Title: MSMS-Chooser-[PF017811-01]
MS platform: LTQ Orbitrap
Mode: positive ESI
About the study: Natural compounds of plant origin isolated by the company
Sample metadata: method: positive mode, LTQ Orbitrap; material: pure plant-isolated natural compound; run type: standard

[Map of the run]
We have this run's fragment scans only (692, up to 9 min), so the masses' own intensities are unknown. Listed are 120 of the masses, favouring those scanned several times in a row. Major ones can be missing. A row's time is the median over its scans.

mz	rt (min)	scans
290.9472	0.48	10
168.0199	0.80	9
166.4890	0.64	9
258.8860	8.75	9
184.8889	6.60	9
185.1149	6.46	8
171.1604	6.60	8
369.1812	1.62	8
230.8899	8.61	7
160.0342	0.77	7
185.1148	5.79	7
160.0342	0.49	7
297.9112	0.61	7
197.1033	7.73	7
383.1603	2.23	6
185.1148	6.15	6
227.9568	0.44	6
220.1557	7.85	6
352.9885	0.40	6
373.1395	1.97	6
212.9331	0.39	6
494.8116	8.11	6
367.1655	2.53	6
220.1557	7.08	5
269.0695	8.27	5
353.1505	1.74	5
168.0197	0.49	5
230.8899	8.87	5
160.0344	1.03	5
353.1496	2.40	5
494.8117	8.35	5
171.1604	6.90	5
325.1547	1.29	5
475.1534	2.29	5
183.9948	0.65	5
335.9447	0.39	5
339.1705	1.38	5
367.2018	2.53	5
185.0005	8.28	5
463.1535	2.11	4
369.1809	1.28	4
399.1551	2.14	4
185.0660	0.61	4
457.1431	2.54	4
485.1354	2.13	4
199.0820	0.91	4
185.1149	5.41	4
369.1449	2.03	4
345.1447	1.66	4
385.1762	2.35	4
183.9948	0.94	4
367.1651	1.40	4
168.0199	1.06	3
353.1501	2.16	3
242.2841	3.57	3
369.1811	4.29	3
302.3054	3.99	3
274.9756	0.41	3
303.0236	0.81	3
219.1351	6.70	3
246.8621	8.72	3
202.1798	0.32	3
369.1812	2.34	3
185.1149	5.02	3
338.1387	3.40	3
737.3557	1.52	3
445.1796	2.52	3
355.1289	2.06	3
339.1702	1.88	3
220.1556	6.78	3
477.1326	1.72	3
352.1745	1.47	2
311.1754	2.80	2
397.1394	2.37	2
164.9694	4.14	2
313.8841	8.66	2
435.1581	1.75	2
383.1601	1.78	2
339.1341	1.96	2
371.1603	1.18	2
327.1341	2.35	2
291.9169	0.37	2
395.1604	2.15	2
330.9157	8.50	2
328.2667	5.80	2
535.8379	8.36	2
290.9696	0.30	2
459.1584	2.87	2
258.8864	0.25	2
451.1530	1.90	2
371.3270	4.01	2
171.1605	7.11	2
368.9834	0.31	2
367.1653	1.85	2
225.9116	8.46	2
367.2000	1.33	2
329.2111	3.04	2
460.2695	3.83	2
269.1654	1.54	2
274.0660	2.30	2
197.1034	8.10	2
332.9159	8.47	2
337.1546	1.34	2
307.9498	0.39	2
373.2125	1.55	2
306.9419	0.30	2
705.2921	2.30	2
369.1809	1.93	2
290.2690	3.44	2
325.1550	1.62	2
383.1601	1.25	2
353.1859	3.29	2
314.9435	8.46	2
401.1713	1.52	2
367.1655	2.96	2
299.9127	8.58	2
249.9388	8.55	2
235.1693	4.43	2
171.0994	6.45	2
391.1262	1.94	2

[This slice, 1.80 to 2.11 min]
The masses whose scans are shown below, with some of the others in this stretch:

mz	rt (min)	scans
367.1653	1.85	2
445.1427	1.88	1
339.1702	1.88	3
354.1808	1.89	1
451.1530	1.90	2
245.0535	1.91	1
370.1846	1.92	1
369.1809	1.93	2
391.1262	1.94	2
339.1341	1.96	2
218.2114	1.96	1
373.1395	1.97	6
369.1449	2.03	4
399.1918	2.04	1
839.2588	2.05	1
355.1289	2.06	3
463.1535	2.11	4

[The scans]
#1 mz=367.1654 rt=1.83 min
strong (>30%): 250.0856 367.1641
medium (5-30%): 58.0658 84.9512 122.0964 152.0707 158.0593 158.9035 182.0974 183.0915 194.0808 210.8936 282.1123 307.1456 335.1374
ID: Ion formula C21H23N2O4+; adduct and structure open.
Annotated peaks: 58.0658 C3H8N+; 122.0964 C8H12N+; 152.0707 C8H10NO2+; 158.0593 C10H8NO+; 183.0915 C12H11N2+; 194.0808 C10H12NO3+; 250.0856 C16H12NO2+; 282.1123 C17H16NO3+; 335.1374 C20H19N2O3+; 367.1641 C21H23N2O4+ (precursor)
Possible structures for C21H22N2O4 [M+H]+ (probability): COC(=O)C1C2CC(=O)c3[nH]c4ccccc4c3CC1N(C)C=C2C(C)=O (15%); CC=C1CN(C=O)C2Cc3c([nH]c4ccccc34)C(=O)CC1C2C(=O)OC (6%); none of these (79%)

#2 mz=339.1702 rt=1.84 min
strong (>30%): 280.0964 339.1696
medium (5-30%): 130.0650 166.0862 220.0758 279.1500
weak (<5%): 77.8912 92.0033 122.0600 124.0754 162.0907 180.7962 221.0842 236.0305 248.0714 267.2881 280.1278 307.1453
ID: Tentatively Perivine, CC=C1CNC2Cc3c([nH]c4ccccc34)C(=O)CC1C2C(=O)OC (C20H22N2O3, [M+H]+).
Annotated peaks: 122.0600 C7H8NO+; 124.0754 C7H10NO+; 130.0650 C9H8N+; 162.0907 C10H12NO+; 166.0862 C9H12NO2+; 220.0758 C15H10NO+; 279.1500 C18H19N2O+; 280.0964 C17H14NO3+; 339.1696 C20H23N2O3+ (precursor)
Possible structures for C20H22N2O3 [M+H]+ (probability): Perivine, CC=C1CNC2Cc3c([nH]c4ccccc34)C(=O)CC1C2C(=O)OC (51%); CC=C1CN2C3CC1C(C(=O)OC)C2Cc1c3[nH]c2ccc(O)cc12 (4%); none of these (45%)

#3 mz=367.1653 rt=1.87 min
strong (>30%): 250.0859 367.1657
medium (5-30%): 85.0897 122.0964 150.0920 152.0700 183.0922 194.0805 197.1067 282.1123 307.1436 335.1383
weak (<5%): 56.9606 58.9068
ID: Ion formula C21H23N2O4+; adduct and structure open.
Annotated peaks: 122.0964 C8H12N+; 150.0920 C9H12NO+; 152.0700 C8H10NO2+; 183.0922 C12H11N2+; 194.0805 C10H12NO3+; 197.1067 C13H13N2+; 250.0859 C16H12NO2+; 282.1123 C17H16NO3+; 307.1436 C19H19N2O2+; 335.1383 C20H19N2O3+; 367.1657 C21H23N2O4+ (precursor)
Possible structures for C21H22N2O4 [M+H]+ (probability): COC(=O)C1C2CC(=O)c3[nH]c4ccccc4c3CC1N(C)C=C2C(C)=O (15%); CC=C1CN(C=O)C2Cc3c([nH]c4ccccc34)C(=O)CC1C2C(=O)OC (6%); none of these (79%)

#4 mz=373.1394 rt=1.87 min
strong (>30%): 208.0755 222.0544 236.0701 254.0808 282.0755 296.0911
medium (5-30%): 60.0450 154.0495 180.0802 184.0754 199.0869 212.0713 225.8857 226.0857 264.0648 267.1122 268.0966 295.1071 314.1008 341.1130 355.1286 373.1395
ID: Ion formula C19H21N2O6+; adduct and structure open.
Annotated peaks: 60.0450 C2H6NO+; 154.0495 C7H8NO3+; 180.0802 C13H10N+; 184.0754 C12H10NO+; 199.0869 C12H11N2O+; 208.0755 C14H10NO+; 212.0713 C13H10NO2+; 222.0544 C14H8NO2+; 226.0857 C14H12NO2+; 236.0701 C15H10NO2+; 254.0808 C15H12NO3+; 264.0648 C16H10NO3+; 267.1122 C16H15N2O2+; 268.0966 C16H14NO3+; 282.0755 C16H12NO4+; 295.1071 C17H15N2O3+; 296.0911 C17H14NO4+; 314.1008 C17H16NO5+; 341.1130 C18H17N2O5+; 355.1286 C19H19N2O5+; 373.1395 C19H21N2O6+ (precursor)

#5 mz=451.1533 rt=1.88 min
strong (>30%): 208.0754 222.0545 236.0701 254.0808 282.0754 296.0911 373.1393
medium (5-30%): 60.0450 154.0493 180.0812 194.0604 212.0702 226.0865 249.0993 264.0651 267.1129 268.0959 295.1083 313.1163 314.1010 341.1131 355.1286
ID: By mass alone: 60.0450 C2H6NO+. Ranked ion formulas (unconfirmed): C21H27N2O7S+, score 0.43.

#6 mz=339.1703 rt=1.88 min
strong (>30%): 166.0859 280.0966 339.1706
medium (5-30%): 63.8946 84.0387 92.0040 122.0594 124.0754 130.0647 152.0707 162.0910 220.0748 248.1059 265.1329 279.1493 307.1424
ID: Tentatively Perivine, CC=C1CNC2Cc3c([nH]c4ccccc34)C(=O)CC1C2C(=O)OC (C20H22N2O3, [M+H]+).
Annotated peaks: 122.0594 C7H8NO+; 124.0754 C7H10NO+; 130.0647 C9H8N+; 152.0707 C8H10NO2+; 162.0910 C10H12NO+; 166.0859 C9H12NO2+; 220.0748 C15H10NO+; 248.1059 C17H14NO+; 265.1329 C17H17N2O+; 279.1493 C18H19N2O+; 280.0966 C17H14NO3+; 307.1424 C19H19N2O2+; 339.1706 C20H23N2O3+ (precursor)
Possible structures for C20H22N2O3 [M+H]+ (probability): Perivine, CC=C1CNC2Cc3c([nH]c4ccccc34)C(=O)CC1C2C(=O)OC (50%); CC=C1CN2C3CC1C(C(=O)OC)C2Cc1c3[nH]c2ccc(O)cc12 (4%); none of these (46%)

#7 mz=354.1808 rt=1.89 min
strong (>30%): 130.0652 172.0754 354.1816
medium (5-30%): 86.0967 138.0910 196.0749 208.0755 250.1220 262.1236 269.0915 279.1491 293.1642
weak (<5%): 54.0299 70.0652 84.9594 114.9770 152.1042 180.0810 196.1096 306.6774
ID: C20H24N3O3+ fits the precursor's mass; [M+H]+ of C20H23N3O3. Structure not assigned.
Annotated peaks: 86.0967 C5H12N+; 130.0652 C9H8N+; 138.0910 C8H12NO+; 172.0754 C11H10NO+; 196.0749 C13H10NO+; 208.0755 C14H10NO+; 250.1220 C17H16NO+; 262.1236 C18H16NO+; 269.0915 C15H13N2O3+; 279.1491 C18H19N2O+; 293.1642 C19H21N2O+; 354.1816 C20H24N3O3+ (precursor)

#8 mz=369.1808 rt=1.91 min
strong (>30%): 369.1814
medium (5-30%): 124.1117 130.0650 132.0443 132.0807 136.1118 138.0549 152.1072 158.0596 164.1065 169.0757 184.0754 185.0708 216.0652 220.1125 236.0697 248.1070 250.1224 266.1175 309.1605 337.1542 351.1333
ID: Losses from the precursor: CH4O to 337.1542, C2H4O2 to 309.1605. Ranked ion formulas (unconfirmed): C21H25N2O4+, score 0.66. Top candidate: [M+H]+ of C21H24N2O4. If C21H25N2O4+: peaks explained: 337.1542 C20H21N2O3+, 309.1605 C19H21N2O2+, 266.1175 C17H16NO2+, 250.1224 C17H16NO+, 248.1070 C17H14NO+, 236.0697 C15H10NO2+, 220.1125 C16H14N+, 216.0652 C12H10NO3+, 185.0708 C11H9N2O+, 184.0754 C12H10NO+, 169.0757 C11H9N2+, 164.1065 C10H14NO+, 158.0596 C10H8NO+, 152.1072 C9H14NO+, 138.0549 C7H8NO2+, 136.1118 C9H14N+, 132.0807 C9H10N+, 132.0443 C8H6NO+, 130.0650 C9H8N+, 124.1117 C8H14N+.

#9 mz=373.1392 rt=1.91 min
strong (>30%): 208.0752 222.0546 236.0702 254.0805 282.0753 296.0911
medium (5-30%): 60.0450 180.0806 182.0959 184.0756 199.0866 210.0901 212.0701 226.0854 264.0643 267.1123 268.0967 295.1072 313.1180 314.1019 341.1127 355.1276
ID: Ion formula C19H21N2O6+; adduct and structure open.
Annotated peaks: 60.0450 C2H6NO+; 180.0806 C13H10N+; 182.0959 C13H12N+; 184.0756 C12H10NO+; 199.0866 C12H11N2O+; 208.0752 C14H10NO+; 212.0701 C13H10NO2+; 222.0546 C14H8NO2+; 226.0854 C14H12NO2+; 236.0702 C15H10NO2+; 254.0805 C15H12NO3+; 264.0643 C16H10NO3+; 267.1123 C16H15N2O2+; 268.0967 C16H14NO3+; 282.0753 C16H12NO4+; 295.1072 C17H15N2O3+; 296.0911 C17H14NO4+; 313.1180 C17H17N2O4+; 314.1019 C17H16NO5+; 341.1127 C18H17N2O5+; 355.1276 C19H19N2O5+

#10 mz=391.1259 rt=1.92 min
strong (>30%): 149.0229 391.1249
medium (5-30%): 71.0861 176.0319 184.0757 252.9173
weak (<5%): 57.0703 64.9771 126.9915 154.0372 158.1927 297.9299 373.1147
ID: Losses from the precursor: H2O to 373.1147. By mass alone: 71.0861 C5H11+, 57.0703 C4H9+. Ranked ion formulas (unconfirmed): C17H19N4O7+, score 0.09; C20H20N2NaO5+, score 0.08.

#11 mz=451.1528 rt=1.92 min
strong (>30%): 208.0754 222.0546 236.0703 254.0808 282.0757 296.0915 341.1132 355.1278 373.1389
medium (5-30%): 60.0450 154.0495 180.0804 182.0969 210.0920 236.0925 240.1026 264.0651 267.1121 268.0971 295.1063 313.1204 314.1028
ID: By mass alone: 60.0450 C2H6NO+. Ranked ion formulas (unconfirmed): C21H27N2O7S+, score 0.30.

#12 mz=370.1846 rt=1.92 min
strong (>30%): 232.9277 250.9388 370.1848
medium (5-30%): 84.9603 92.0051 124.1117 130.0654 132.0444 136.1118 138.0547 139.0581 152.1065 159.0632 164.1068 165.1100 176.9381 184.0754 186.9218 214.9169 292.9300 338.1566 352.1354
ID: Ion formula C21H25N2O4+; adduct and structure open. The selected precursor is its M+1 isotope peak.

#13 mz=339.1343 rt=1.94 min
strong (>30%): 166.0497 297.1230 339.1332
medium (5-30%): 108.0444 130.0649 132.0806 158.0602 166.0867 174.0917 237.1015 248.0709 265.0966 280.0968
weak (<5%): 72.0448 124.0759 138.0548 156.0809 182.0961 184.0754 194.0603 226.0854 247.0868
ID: Ion C19H19N2O4+, likely [M+H]+ of C19H18N2O4; structure open.
Annotated peaks: 108.0444 C6H6NO+; 130.0649 C9H8N+; 132.0806 C9H10N+; 138.0548 C7H8NO2+; 156.0809 C11H10N+; 158.0602 C10H8NO+; 166.0497 C8H8NO3+; 166.0867 C9H12NO2+; 174.0917 C11H12NO+; 184.0754 C12H10NO+; 194.0603 C13H8NO+; 226.0854 C14H12NO2+; 237.1015 C15H13N2O+; 248.0709 C16H10NO2+; 265.0966 C16H13N2O2+; 280.0968 C17H14NO3+; 297.1230 C17H17N2O3+; 339.1332 C19H19N2O4+ (precursor)

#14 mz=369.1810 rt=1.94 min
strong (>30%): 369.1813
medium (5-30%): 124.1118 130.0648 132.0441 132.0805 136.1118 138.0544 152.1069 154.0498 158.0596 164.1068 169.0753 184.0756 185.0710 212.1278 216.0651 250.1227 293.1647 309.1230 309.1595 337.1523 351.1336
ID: Ion C21H25N2O4+, likely [M+H]+ of C21H24N2O4; structure open.
Annotated peaks: 124.1118 C8H14N+; 130.0648 C9H8N+; 132.0441 C8H6NO+; 132.0805 C9H10N+; 136.1118 C9H14N+; 138.0544 C7H8NO2+; 152.1069 C9H14NO+; 154.0498 C7H8NO3+; 158.0596 C10H8NO+; 164.1068 C10H14NO+; 169.0753 C11H9N2+; 184.0756 C12H10NO+; 185.0710 C11H9N2O+; 212.1278 C11H18NO3+; 216.0651 C12H10NO3+; 250.1227 C17H16NO+; 293.1647 C19H21N2O+; 309.1230 C18H17N2O3+; 309.1595 C19H21N2O2+; 369.1813 C21H25N2O4+ (precursor)
Possible structures for C21H24N2O4 [M+H]+ (probability): CCC1CC2CC3(C(=O)OC)C4=Nc5ccccc5C4(O)CCN(C2=O)C13 (10%); none of these (90%)

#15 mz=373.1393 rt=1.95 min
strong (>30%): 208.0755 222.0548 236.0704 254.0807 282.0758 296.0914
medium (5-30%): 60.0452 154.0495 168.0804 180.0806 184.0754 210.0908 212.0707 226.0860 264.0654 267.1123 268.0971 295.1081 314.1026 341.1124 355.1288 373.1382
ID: Ion formula C19H21N2O6+; adduct and structure open.
Annotated peaks: 60.0452 C2H6NO+; 154.0495 C7H8NO3+; 168.0804 C12H10N+; 180.0806 C13H10N+; 184.0754 C12H10NO+; 208.0755 C14H10NO+; 210.0908 C14H12NO+; 212.0707 C13H10NO2+; 222.0548 C14H8NO2+; 226.0860 C14H12NO2+; 236.0704 C15H10NO2+; 254.0807 C15H12NO3+; 264.0654 C16H10NO3+; 267.1123 C16H15N2O2+; 268.0971 C16H14NO3+; 282.0758 C16H12NO4+; 295.1081 C17H15N2O3+; 296.0914 C17H14NO4+; 314.1026 C17H16NO5+; 341.1124 C18H17N2O5+; 355.1288 C19H19N2O5+; 373.1382 C19H21N2O6+ (precursor)

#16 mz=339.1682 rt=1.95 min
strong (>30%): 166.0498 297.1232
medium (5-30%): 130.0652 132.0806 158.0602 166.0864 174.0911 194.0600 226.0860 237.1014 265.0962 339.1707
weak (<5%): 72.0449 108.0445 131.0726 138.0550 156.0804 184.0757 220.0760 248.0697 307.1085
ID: By mass alone: 132.0806 C9H10N+, 130.0652 C9H8N+.

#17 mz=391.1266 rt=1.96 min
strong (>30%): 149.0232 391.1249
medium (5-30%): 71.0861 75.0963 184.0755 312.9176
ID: Ion C20H20N2NaO5+, likely [M+Na]+ of C20H20N2O5; structure open. This scan alone may not settle the call.
Annotated peaks: 71.0861 C5H11+; 149.0232 C8H5O3+; 184.0755 C12H10NO+; 391.1249 C20H20N2NaO5+ (precursor)
Possible structures for C20H20N2O5 [M+Na]+ (probability): COCN1C(=O)N(COC)C(=O)C(c2ccccc2)(c2ccccc2)C1=O (31%); none of these (69%)

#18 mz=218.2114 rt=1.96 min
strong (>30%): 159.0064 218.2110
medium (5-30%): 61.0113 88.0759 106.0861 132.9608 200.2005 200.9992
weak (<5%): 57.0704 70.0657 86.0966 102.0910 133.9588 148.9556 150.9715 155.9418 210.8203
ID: Ion formula C12H28NO2+; adduct and structure open. Some main peaks are unassigned, so the spectrum may be mixed.

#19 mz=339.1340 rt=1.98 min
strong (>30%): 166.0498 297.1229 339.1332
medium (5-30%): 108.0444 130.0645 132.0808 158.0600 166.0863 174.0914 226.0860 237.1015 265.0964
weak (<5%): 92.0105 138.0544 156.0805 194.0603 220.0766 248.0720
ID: Ion C19H19N2O4+, likely [M+H]+ of C19H18N2O4; structure open.
Annotated peaks: 108.0444 C6H6NO+; 130.0645 C9H8N+; 132.0808 C9H10N+; 156.0805 C11H10N+; 158.0600 C10H8NO+; 166.0498 C8H8NO3+; 166.0863 C9H12NO2+; 174.0914 C11H12NO+; 226.0860 C14H12NO2+; 237.1015 C15H13N2O+; 265.0964 C16H13N2O2+; 297.1229 C17H17N2O3+; 339.1332 C19H19N2O4+ (precursor)

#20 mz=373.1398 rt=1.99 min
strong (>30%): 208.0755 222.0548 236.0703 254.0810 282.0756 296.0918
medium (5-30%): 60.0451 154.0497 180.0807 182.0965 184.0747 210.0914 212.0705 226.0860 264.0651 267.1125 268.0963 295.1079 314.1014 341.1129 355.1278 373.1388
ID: Ion C19H21N2O6+, likely [M+H]+ of C19H20N2O6; structure open.
Annotated peaks: 60.0451 C2H6NO+; 154.0497 C7H8NO3+; 180.0807 C13H10N+; 182.0965 C13H12N+; 184.0747 C12H10NO+; 208.0755 C14H10NO+; 210.0914 C14H12NO+; 212.0705 C13H10NO2+; 222.0548 C14H8NO2+; 226.0860 C14H12NO2+; 236.0703 C15H10NO2+; 254.0810 C15H12NO3+; 264.0651 C16H10NO3+; 267.1125 C16H15N2O2+; 268.0963 C16H14NO3+; 282.0756 C16H12NO4+; 295.1079 C17H15N2O3+; 296.0918 C17H14NO4+; 314.1014 C17H16NO5+; 341.1129 C18H17N2O5+; 355.1278 C19H19N2O5+; 373.1388 C19H21N2O6+ (precursor)

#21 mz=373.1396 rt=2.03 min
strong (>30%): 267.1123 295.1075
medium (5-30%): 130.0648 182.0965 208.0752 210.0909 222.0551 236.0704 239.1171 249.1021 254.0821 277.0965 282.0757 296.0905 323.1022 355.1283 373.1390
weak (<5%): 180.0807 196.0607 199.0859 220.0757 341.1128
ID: Ion C19H21N2O6+, likely [M+H]+ of C19H20N2O6; structure open.
Annotated peaks: 130.0648 C9H8N+; 182.0965 C13H12N+; 196.0607 C9H10NO4+; 208.0752 C14H10NO+; 210.0909 C14H12NO+; 222.0551 C14H8NO2+; 236.0704 C15H10NO2+; 239.1171 C15H15N2O+; 249.1021 C16H13N2O+; 254.0821 C15H12NO3+; 267.1123 C16H15N2O2+; 277.0965 C17H13N2O2+; 282.0757 C16H12NO4+; 295.1075 C17H15N2O3+; 296.0905 C17H14NO4+; 323.1022 C18H15N2O4+; 355.1283 C19H19N2O5+; 373.1390 C19H21N2O6+ (precursor)

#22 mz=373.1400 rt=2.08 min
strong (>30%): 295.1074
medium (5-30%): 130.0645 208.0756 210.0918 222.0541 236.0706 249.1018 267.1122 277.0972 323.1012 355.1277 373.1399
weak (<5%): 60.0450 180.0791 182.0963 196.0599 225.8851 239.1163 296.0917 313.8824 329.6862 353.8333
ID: Ion C19H21N2O6+, likely [M+H]+ of C19H20N2O6; structure open.
Annotated peaks: 130.0645 C9H8N+; 196.0599 C9H10NO4+; 208.0756 C14H10NO+; 210.0918 C14H12NO+; 222.0541 C14H8NO2+; 236.0706 C15H10NO2+; 249.1018 C16H13N2O+; 267.1122 C16H15N2O2+; 277.0972 C17H13N2O2+; 295.1074 C17H15N2O3+; 323.1012 C18H15N2O4+; 355.1277 C19H19N2O5+; 373.1399 C19H21N2O6+ (precursor)

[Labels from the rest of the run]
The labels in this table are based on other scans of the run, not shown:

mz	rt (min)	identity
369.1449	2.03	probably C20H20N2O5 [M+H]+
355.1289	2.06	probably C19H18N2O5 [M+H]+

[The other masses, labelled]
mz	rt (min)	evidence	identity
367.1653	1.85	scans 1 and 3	C21H23N2O4+
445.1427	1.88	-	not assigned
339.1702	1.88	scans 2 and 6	tentatively Perivine, C20H22N2O3 [M+H]+
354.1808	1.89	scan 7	probably C20H23N3O3 [M+H]+
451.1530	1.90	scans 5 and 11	not assigned
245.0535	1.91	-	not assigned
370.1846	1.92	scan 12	perhaps an isotope peak of C21H25N2O4+
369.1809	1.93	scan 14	probably C21H24N2O4 [M+H]+
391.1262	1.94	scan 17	probably C20H20N2O5 [M+Na]+
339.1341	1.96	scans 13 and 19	probably C19H18N2O4 [M+H]+
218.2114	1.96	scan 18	probably C12H28NO2+ (the spectrum may be mixed)
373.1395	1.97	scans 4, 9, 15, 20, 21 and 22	probably C19H20N2O6 [M+H]+
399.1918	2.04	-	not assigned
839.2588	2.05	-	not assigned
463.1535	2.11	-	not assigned